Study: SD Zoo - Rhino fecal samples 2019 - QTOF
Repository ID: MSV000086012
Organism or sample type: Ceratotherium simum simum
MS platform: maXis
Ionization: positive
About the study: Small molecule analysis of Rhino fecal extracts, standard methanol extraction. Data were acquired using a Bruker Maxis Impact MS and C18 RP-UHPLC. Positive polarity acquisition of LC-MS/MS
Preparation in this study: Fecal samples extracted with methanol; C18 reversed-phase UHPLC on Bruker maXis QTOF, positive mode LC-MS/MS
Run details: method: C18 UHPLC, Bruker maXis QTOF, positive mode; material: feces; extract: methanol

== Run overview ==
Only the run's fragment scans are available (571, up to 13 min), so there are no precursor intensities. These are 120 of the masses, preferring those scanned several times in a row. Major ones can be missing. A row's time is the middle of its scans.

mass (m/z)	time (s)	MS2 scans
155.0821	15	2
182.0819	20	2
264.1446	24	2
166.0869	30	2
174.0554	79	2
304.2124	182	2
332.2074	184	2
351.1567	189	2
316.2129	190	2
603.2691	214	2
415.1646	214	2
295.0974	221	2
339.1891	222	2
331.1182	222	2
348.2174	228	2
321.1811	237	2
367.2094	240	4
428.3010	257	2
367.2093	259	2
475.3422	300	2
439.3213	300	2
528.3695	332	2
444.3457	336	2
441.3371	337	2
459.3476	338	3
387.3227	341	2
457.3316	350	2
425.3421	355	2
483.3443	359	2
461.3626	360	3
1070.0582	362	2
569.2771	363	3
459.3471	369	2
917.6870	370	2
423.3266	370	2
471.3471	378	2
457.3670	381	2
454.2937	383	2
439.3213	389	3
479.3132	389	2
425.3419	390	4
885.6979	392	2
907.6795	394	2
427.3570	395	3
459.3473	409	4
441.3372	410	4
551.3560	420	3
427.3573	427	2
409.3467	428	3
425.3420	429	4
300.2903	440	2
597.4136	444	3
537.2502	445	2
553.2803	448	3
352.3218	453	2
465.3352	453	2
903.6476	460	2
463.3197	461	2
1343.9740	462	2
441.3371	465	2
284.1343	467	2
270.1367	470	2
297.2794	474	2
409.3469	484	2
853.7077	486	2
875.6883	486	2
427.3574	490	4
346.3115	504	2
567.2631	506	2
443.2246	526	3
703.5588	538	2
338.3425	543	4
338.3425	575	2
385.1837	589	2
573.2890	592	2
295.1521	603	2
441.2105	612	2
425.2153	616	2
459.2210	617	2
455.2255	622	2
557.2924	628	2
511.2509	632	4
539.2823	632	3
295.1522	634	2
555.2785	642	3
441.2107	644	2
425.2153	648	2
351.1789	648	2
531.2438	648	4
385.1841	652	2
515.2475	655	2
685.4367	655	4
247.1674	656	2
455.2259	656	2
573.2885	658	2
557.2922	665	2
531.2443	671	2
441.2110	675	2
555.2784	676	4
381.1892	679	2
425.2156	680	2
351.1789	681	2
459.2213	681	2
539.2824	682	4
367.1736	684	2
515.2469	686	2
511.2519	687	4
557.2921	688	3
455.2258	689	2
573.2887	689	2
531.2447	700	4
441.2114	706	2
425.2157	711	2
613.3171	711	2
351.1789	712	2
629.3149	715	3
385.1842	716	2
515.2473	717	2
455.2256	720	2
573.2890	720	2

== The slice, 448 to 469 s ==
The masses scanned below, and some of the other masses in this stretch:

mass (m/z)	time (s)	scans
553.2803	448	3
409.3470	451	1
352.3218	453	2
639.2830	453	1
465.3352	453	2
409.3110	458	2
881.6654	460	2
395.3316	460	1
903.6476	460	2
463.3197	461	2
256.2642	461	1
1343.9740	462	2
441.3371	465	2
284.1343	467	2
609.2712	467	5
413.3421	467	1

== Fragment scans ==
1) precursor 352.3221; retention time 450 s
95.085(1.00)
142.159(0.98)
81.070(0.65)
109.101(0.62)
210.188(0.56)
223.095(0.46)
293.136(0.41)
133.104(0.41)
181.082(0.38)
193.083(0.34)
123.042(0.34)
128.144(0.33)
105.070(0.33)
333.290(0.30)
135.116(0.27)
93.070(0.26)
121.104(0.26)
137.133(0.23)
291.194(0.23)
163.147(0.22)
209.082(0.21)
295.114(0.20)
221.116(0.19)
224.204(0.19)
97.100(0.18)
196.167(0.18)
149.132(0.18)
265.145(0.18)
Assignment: Best ion formula, uncertain: C22H42NO2+.
Peaks:
- 210.188 = C13H24NO+
- 149.132 = C11H17+
- 142.159 = C9H20N+
- 137.133 = C10H17+
- 135.116 = C10H15+
- 128.144 = C8H18N+
- 109.101 = C8H13+
- 105.070 = C8H9+
- 95.085 = C7H11+
- 93.070 = C7H9+
- 81.070 = C6H9+

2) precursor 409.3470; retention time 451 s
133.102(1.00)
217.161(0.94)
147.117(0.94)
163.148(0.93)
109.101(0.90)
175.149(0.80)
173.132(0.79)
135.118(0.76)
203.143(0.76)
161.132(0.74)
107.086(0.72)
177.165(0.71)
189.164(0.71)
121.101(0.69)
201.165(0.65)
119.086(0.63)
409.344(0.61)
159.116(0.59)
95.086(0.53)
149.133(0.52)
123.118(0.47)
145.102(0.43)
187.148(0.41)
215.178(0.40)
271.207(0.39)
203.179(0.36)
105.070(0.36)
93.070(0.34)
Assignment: Ion formula C29H45O+; adduct and structure open.
Peaks:
- 409.344 = C29H45O+ precursor
- 271.207 = C19H27O+
- 217.161 = C15H21O+
- 215.178 = C16H23+
- 203.179 = C15H23+
- 203.143 = C14H19O+
- 201.165 = C15H21+
- 189.164 = C14H21+
- 187.148 = C14H19+
- 177.165 = C13H21+
- 175.149 = C13H19+
- 173.132 = C13H17+
- 163.148 = C12H19+
- 161.132 = C12H17+
- 159.116 = C12H15+
- 149.133 = C11H17+
- 147.117 = C11H15+
- 145.102 = C11H13+
- 135.118 = C10H15+
- 133.102 = C10H13+
- 123.118 = C9H15+
- 121.101 = C9H13+
- 119.086 = C9H11+
- 109.101 = C8H13+
- 107.086 = C8H11+
- 105.070 = C8H9+
- 95.086 = C7H11+
- 93.070 = C7H9+

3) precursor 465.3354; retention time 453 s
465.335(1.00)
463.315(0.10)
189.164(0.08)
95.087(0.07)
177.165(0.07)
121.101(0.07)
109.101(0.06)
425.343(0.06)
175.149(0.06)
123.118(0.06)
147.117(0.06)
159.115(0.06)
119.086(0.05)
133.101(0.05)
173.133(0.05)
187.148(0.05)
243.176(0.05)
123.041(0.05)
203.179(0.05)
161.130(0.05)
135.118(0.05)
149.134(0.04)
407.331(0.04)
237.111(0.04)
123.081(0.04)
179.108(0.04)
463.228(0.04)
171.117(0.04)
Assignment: Best ion formula, uncertain: C29H46NaO3+. Another ion of the same compound would help confirm this.
Peaks:
- 465.335 = C29H46NaO3+ precursor
- 243.176 = C17H23O+
- 189.164 = C14H21+
- 179.108 = C11H15O2+
- 177.165 = C13H21+
- 175.149 = C13H19+
- 173.133 = C13H17+
- 171.117 = C13H15+
- 149.134 = C11H17+
- 147.117 = C11H15+
- 135.118 = C10H15+
- 133.101 = C10H13+
- 123.118 = C9H15+
- 123.081 = C8H11O+
- 121.101 = C9H13+
- 119.086 = C9H11+
- 109.101 = C8H13+
- 95.087 = C7H11+

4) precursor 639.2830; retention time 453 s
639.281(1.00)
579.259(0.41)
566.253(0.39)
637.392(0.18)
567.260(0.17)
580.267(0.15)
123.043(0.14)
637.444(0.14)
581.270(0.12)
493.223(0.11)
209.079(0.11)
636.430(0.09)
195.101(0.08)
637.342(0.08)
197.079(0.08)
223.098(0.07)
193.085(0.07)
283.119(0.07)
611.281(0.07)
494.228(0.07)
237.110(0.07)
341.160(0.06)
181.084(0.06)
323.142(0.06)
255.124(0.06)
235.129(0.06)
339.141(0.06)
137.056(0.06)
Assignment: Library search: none. Formula: undetermined. Losses from the precursor: C2H4O2 to 579.259, C6H10O4 to 493.223.

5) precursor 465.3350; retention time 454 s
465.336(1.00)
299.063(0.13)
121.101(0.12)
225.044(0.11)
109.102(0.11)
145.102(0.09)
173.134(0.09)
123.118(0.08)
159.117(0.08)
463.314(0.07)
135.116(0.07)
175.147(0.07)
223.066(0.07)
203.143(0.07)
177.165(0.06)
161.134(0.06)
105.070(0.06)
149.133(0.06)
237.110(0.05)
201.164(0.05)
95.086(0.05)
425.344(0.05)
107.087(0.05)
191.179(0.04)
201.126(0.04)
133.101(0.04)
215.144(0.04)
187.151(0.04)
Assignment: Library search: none. Formula: undetermined. Small ions: 159.117 C12H15+, 149.133 C11H17+, 145.102 C11H13+, 123.118 C9H15+, 109.102 C8H13+, 107.087 C8H11+, 95.086 C7H11+.

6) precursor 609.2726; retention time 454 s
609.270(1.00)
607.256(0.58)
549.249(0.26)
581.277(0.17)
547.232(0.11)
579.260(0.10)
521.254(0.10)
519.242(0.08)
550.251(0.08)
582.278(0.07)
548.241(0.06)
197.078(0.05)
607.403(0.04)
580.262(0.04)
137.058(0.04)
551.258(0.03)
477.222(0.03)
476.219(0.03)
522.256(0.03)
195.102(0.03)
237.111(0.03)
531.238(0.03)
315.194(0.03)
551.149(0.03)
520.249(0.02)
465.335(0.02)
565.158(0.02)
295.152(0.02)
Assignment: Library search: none. Formula: undetermined. Losses from the precursor: CO to 581.277, CH2O to 579.260, C2H4O2 to 549.249.

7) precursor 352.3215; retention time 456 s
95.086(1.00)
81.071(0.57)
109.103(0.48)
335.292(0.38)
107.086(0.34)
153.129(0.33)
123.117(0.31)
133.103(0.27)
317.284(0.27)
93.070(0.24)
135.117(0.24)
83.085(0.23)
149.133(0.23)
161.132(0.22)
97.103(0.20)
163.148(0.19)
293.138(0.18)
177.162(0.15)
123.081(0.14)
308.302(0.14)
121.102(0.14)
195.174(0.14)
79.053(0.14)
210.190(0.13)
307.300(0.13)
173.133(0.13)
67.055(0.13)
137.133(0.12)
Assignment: A weak lead: FA 22:3, C22H38O2, [M+NH4]+.
Peaks:
- 317.284 = C22H37O+ loss of H2O + NH3
- 307.300 = C21H39O+ loss of CH3NO
- 195.174 = C13H23O+
- 173.133 = C13H17+
- 163.148 = C12H19+
- 161.132 = C12H17+
- 153.129 = C10H17O+
- 149.133 = C11H17+
- 137.133 = C10H17+
- 135.117 = C10H15+
- 133.103 = C10H13+
- 123.117 = C9H15+
- 123.081 = C8H11O+
- 121.102 = C9H13+
- 109.103 = C8H13+
- 107.086 = C8H11+
- 97.103 = C7H13+
- 95.086 = C7H11+
- 93.070 = C7H9+
- 83.085 = C6H11+
- 81.071 = C6H9+
- 79.053 = C6H7+
- 67.055 = C5H7+

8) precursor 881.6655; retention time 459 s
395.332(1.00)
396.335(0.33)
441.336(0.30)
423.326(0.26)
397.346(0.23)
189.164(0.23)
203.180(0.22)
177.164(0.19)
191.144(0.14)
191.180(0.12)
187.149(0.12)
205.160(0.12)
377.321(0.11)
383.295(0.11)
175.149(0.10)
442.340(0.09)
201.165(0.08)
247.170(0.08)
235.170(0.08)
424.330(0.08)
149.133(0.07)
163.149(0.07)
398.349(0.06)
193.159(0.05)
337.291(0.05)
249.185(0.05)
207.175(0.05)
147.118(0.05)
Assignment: Best ion formula, uncertain: C58H89O6+.
Possible structures for C29H44O3 [2M+H]+ (probability):
- CC1C(=O)CCC2(C)C1CCC1(C)C2CC=C2C3CC(C)(C)CCC3(C(=O)O)CCC21C, p=21%
- C=C1CCC2(C(=O)O)CCC3(C)C(=CCC4C5(C)CCC(O)C(C)C5CCC43C)C2C1C, p=5%
- not listed, p=74%
Peaks:
- 441.336 = C29H45O3+
- 423.326 = C29H43O2+
- 397.346 = C28H45O+
- 395.332 = C28H43O+
- 383.295 = C26H39O2+
- 377.321 = C28H41+
- 337.291 = C25H37+
- 249.185 = C16H25O2+
- 247.170 = C16H23O2+
- 235.170 = C15H23O2+
- 207.175 = C14H23O+
- 205.160 = C14H21O+
- 203.180 = C15H23+
- 201.165 = C15H21+
- 193.159 = C13H21O+
- 191.180 = C14H23+
- 191.144 = C13H19O+
- 189.164 = C14H21+
- 187.149 = C14H19+
- 177.164 = C13H21+
- 175.149 = C13H19+
- 163.149 = C12H19+
- 149.133 = C11H17+
- 147.118 = C11H15+

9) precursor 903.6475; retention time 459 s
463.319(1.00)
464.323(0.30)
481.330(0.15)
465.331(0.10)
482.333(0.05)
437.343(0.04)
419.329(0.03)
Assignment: Best ion formula, uncertain: C58H88NaO6+.
Peaks:
- 465.331 = C29H46NaO3+

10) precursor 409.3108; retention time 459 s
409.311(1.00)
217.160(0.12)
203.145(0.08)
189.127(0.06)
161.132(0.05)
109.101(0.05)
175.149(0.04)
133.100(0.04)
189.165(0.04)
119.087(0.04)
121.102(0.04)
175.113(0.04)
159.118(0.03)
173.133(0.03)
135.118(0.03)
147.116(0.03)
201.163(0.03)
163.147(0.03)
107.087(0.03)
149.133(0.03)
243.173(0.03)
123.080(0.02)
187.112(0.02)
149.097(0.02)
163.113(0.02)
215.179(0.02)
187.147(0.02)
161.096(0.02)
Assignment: Best ion formula, uncertain: C28H41O2+.
Peaks:
- 409.311 = C28H41O2+ precursor
- 217.160 = C15H21O+
- 215.179 = C16H23+
- 203.145 = C14H19O+
- 201.163 = C15H21+
- 189.165 = C14H21+
- 189.127 = C13H17O+
- 187.147 = C14H19+
- 187.112 = C13H15O+
- 175.149 = C13H19+
- 175.113 = C12H15O+
- 173.133 = C13H17+
- 163.147 = C12H19+
- 163.113 = C11H15O+
- 161.132 = C12H17+
- 161.096 = C11H13O+
- 159.118 = C12H15+
- 149.133 = C11H17+
- 149.097 = C10H13O+
- 147.116 = C11H15+
- 135.118 = C10H15+
- 123.080 = C8H11O+
- 121.102 = C9H13+
- 119.087 = C9H11+
- 109.101 = C8H13+
- 107.087 = C8H11+

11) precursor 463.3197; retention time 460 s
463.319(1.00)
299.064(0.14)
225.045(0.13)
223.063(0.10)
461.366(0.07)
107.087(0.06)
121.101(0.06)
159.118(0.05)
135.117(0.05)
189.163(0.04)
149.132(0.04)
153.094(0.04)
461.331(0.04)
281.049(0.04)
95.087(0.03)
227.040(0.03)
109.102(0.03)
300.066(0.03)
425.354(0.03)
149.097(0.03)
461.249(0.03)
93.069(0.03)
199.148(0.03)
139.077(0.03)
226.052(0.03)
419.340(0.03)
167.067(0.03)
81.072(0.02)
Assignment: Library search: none. Formula: undetermined. Small ions: 159.118 C12H15+, 139.077 C8H11O2+, 109.102 C8H13+, 107.087 C8H11+, 95.087 C7H11+.

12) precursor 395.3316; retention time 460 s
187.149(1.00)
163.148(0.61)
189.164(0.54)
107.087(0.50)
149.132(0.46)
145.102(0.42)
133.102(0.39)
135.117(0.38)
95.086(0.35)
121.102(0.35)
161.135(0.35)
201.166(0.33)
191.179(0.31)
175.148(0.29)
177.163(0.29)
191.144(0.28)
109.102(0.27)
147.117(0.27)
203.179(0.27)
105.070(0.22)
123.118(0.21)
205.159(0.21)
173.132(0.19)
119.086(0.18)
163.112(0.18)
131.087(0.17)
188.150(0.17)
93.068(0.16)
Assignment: Ion formula C28H43O+; adduct and structure open.
Peaks:
- 205.159 = C14H21O+
- 203.179 = C15H23+
- 201.166 = C15H21+
- 191.179 = C14H23+
- 191.144 = C13H19O+
- 189.164 = C14H21+
- 187.149 = C14H19+
- 177.163 = C13H21+
- 175.148 = C13H19+
- 173.132 = C13H17+
- 163.148 = C12H19+
- 163.112 = C11H15O+
- 161.135 = C12H17+
- 149.132 = C11H17+
- 147.117 = C11H15+
- 145.102 = C11H13+
- 135.117 = C10H15+
- 133.102 = C10H13+
- 131.087 = C10H11+
- 123.118 = C9H15+
- 121.102 = C9H13+
- 119.086 = C9H11+
- 109.102 = C8H13+
- 107.087 = C8H11+
- 105.070 = C8H9+
- 95.086 = C7H11+

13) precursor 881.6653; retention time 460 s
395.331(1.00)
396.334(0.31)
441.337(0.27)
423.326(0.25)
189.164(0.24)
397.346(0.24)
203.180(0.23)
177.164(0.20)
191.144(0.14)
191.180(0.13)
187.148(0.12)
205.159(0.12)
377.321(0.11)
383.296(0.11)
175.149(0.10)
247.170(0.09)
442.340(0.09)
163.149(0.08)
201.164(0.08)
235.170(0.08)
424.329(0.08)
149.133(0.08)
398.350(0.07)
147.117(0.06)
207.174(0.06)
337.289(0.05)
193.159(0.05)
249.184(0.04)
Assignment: Best ion formula, uncertain: C58H89O6+.
Possible structures for C29H44O3 [2M+H]+ (probability):
- CC1C(=O)CCC2(C)C1CCC1(C)C2CC=C2C3CC(C)(C)CCC3(C(=O)O)CCC21C, p=21%
- C=C1CCC2(C(=O)O)CCC3(C)C(=CCC4C5(C)CCC(O)C(C)C5CCC43C)C2C1C, p=5%
- not listed, p=74%
Peaks:
- 441.337 = C29H45O3+
- 423.326 = C29H43O2+
- 397.346 = C28H45O+
- 395.331 = C28H43O+
- 383.296 = C26H39O2+
- 377.321 = C28H41+
- 337.289 = C25H37+
- 249.184 = C16H25O2+
- 247.170 = C16H23O2+
- 235.170 = C15H23O2+
- 207.174 = C14H23O+
- 205.159 = C14H21O+
- 203.180 = C15H23+
- 201.164 = C15H21+
- 193.159 = C13H21O+
- 191.180 = C14H23+
- 191.144 = C13H19O+
- 189.164 = C14H21+
- 187.148 = C14H19+
- 177.164 = C13H21+
- 175.149 = C13H19+
- 163.149 = C12H19+
- 149.133 = C11H17+
- 147.117 = C11H15+

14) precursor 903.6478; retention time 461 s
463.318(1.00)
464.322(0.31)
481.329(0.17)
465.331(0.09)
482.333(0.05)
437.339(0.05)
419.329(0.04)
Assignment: Best ion formula, uncertain: C58H88NaO6+.

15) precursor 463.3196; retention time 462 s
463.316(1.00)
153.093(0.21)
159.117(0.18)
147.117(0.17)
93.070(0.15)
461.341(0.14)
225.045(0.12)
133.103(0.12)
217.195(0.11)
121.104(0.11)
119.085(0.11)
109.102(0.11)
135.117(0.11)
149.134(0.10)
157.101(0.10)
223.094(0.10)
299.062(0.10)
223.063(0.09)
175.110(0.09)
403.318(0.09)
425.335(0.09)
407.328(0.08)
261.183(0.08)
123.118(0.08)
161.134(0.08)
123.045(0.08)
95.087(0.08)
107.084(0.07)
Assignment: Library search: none. Formula: undetermined. Small ions: 161.134 C12H17+, 149.134 C11H17+, 123.118 C9H15+, 109.102 C8H13+, 95.087 C7H11+, 93.070 C7H9+.

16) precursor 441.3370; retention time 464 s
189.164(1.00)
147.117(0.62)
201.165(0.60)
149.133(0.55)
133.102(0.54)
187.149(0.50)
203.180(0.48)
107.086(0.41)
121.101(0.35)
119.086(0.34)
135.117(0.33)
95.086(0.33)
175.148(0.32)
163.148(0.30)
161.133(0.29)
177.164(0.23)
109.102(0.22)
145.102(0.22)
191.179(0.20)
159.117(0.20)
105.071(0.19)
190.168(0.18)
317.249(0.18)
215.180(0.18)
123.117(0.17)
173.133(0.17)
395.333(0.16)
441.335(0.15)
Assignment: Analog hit: arjunic acid | CC1(C)CCC2(C(=O)O)CCC3(C)C(=CCC4C5(C)CC(O)C(O)C(C)(C)C5CCC43C)C2C1O | [M+H-H2O]+ | delta -30.0106 | -CH2O. 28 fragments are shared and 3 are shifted. That gives C29H45O3+. The link is tentative.
Peaks:
- 441.335 = C29H45O3+ precursor
- 395.333 = C28H43O+ loss of CH2O2
- 203.180 = C15H23+
- 201.165 = C15H21+
- 191.179 = C14H23+
- 189.164 = C14H21+
- 187.149 = C14H19+
- 177.164 = C13H21+
- 175.148 = C13H19+
- 173.133 = C13H17+
- 163.148 = C12H19+
- 161.133 = C12H17+
- 159.117 = C12H15+
- 149.133 = C11H17+
- 147.117 = C11H15+
- 145.102 = C11H13+
- 135.117 = C10H15+
- 133.102 = C10H13+
- 123.117 = C9H15+
- 121.101 = C9H13+
- 119.086 = C9H11+
- 109.102 = C8H13+
- 107.086 = C8H11+
- 105.071 = C8H9+
- 95.086 = C7H11+

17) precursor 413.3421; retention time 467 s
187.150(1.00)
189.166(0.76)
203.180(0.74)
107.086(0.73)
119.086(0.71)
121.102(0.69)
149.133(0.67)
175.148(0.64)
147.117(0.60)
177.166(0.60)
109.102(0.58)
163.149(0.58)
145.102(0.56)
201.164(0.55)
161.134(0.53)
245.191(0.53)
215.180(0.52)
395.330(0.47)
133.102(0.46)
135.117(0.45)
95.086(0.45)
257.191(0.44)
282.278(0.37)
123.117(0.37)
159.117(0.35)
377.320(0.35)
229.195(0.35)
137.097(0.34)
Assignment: Ion formula C28H45O2+; adduct and structure open.
Peaks:
- 395.330 = C28H43O+ loss of H2O
- 377.320 = C28H41+ loss of 2 H2O
- 257.191 = C18H25O+
- 245.191 = C17H25O+
- 229.195 = C17H25+
- 215.180 = C16H23+
- 203.180 = C15H23+
- 201.164 = C15H21+
- 189.166 = C14H21+
- 187.150 = C14H19+
- 177.166 = C13H21+
- 175.148 = C13H19+
- 163.149 = C12H19+
- 161.134 = C12H17+
- 159.117 = C12H15+
- 149.133 = C11H17+
- 147.117 = C11H15+
- 145.102 = C11H13+
- 137.097 = C9H13O+
- 135.117 = C10H15+
- 133.102 = C10H13+
- 123.117 = C9H15+
- 121.102 = C9H13+
- 119.086 = C9H11+
- 109.102 = C8H13+
- 107.086 = C8H11+
- 95.086 = C7H11+

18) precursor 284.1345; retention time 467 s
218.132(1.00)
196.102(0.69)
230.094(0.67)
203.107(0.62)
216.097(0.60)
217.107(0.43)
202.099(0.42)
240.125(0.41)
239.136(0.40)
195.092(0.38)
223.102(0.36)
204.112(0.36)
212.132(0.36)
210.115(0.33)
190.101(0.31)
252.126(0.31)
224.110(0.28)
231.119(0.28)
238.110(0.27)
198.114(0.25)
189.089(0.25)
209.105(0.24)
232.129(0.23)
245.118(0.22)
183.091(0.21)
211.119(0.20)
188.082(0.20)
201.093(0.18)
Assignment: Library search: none. Formula: undetermined. Losses from the precursor: C2H5NO2 to 209.105.

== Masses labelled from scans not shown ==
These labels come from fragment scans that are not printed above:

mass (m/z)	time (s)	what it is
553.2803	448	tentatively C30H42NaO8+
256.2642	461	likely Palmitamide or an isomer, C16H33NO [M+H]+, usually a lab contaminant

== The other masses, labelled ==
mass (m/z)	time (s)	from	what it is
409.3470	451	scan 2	C29H45O+
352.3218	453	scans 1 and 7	tentatively FA 22:3, C22H38O2 [M+NH4]+
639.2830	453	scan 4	unknown
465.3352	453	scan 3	tentatively C29H46NaO3+
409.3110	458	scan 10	tentatively C28H41O2+
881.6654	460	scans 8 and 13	tentatively C58H89O6+
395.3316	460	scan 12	C28H43O+
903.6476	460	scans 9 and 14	tentatively C58H88NaO6+
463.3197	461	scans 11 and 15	unknown
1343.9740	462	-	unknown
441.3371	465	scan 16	C29H45O3+
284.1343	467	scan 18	unknown
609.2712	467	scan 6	unknown
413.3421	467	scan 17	C28H45O2+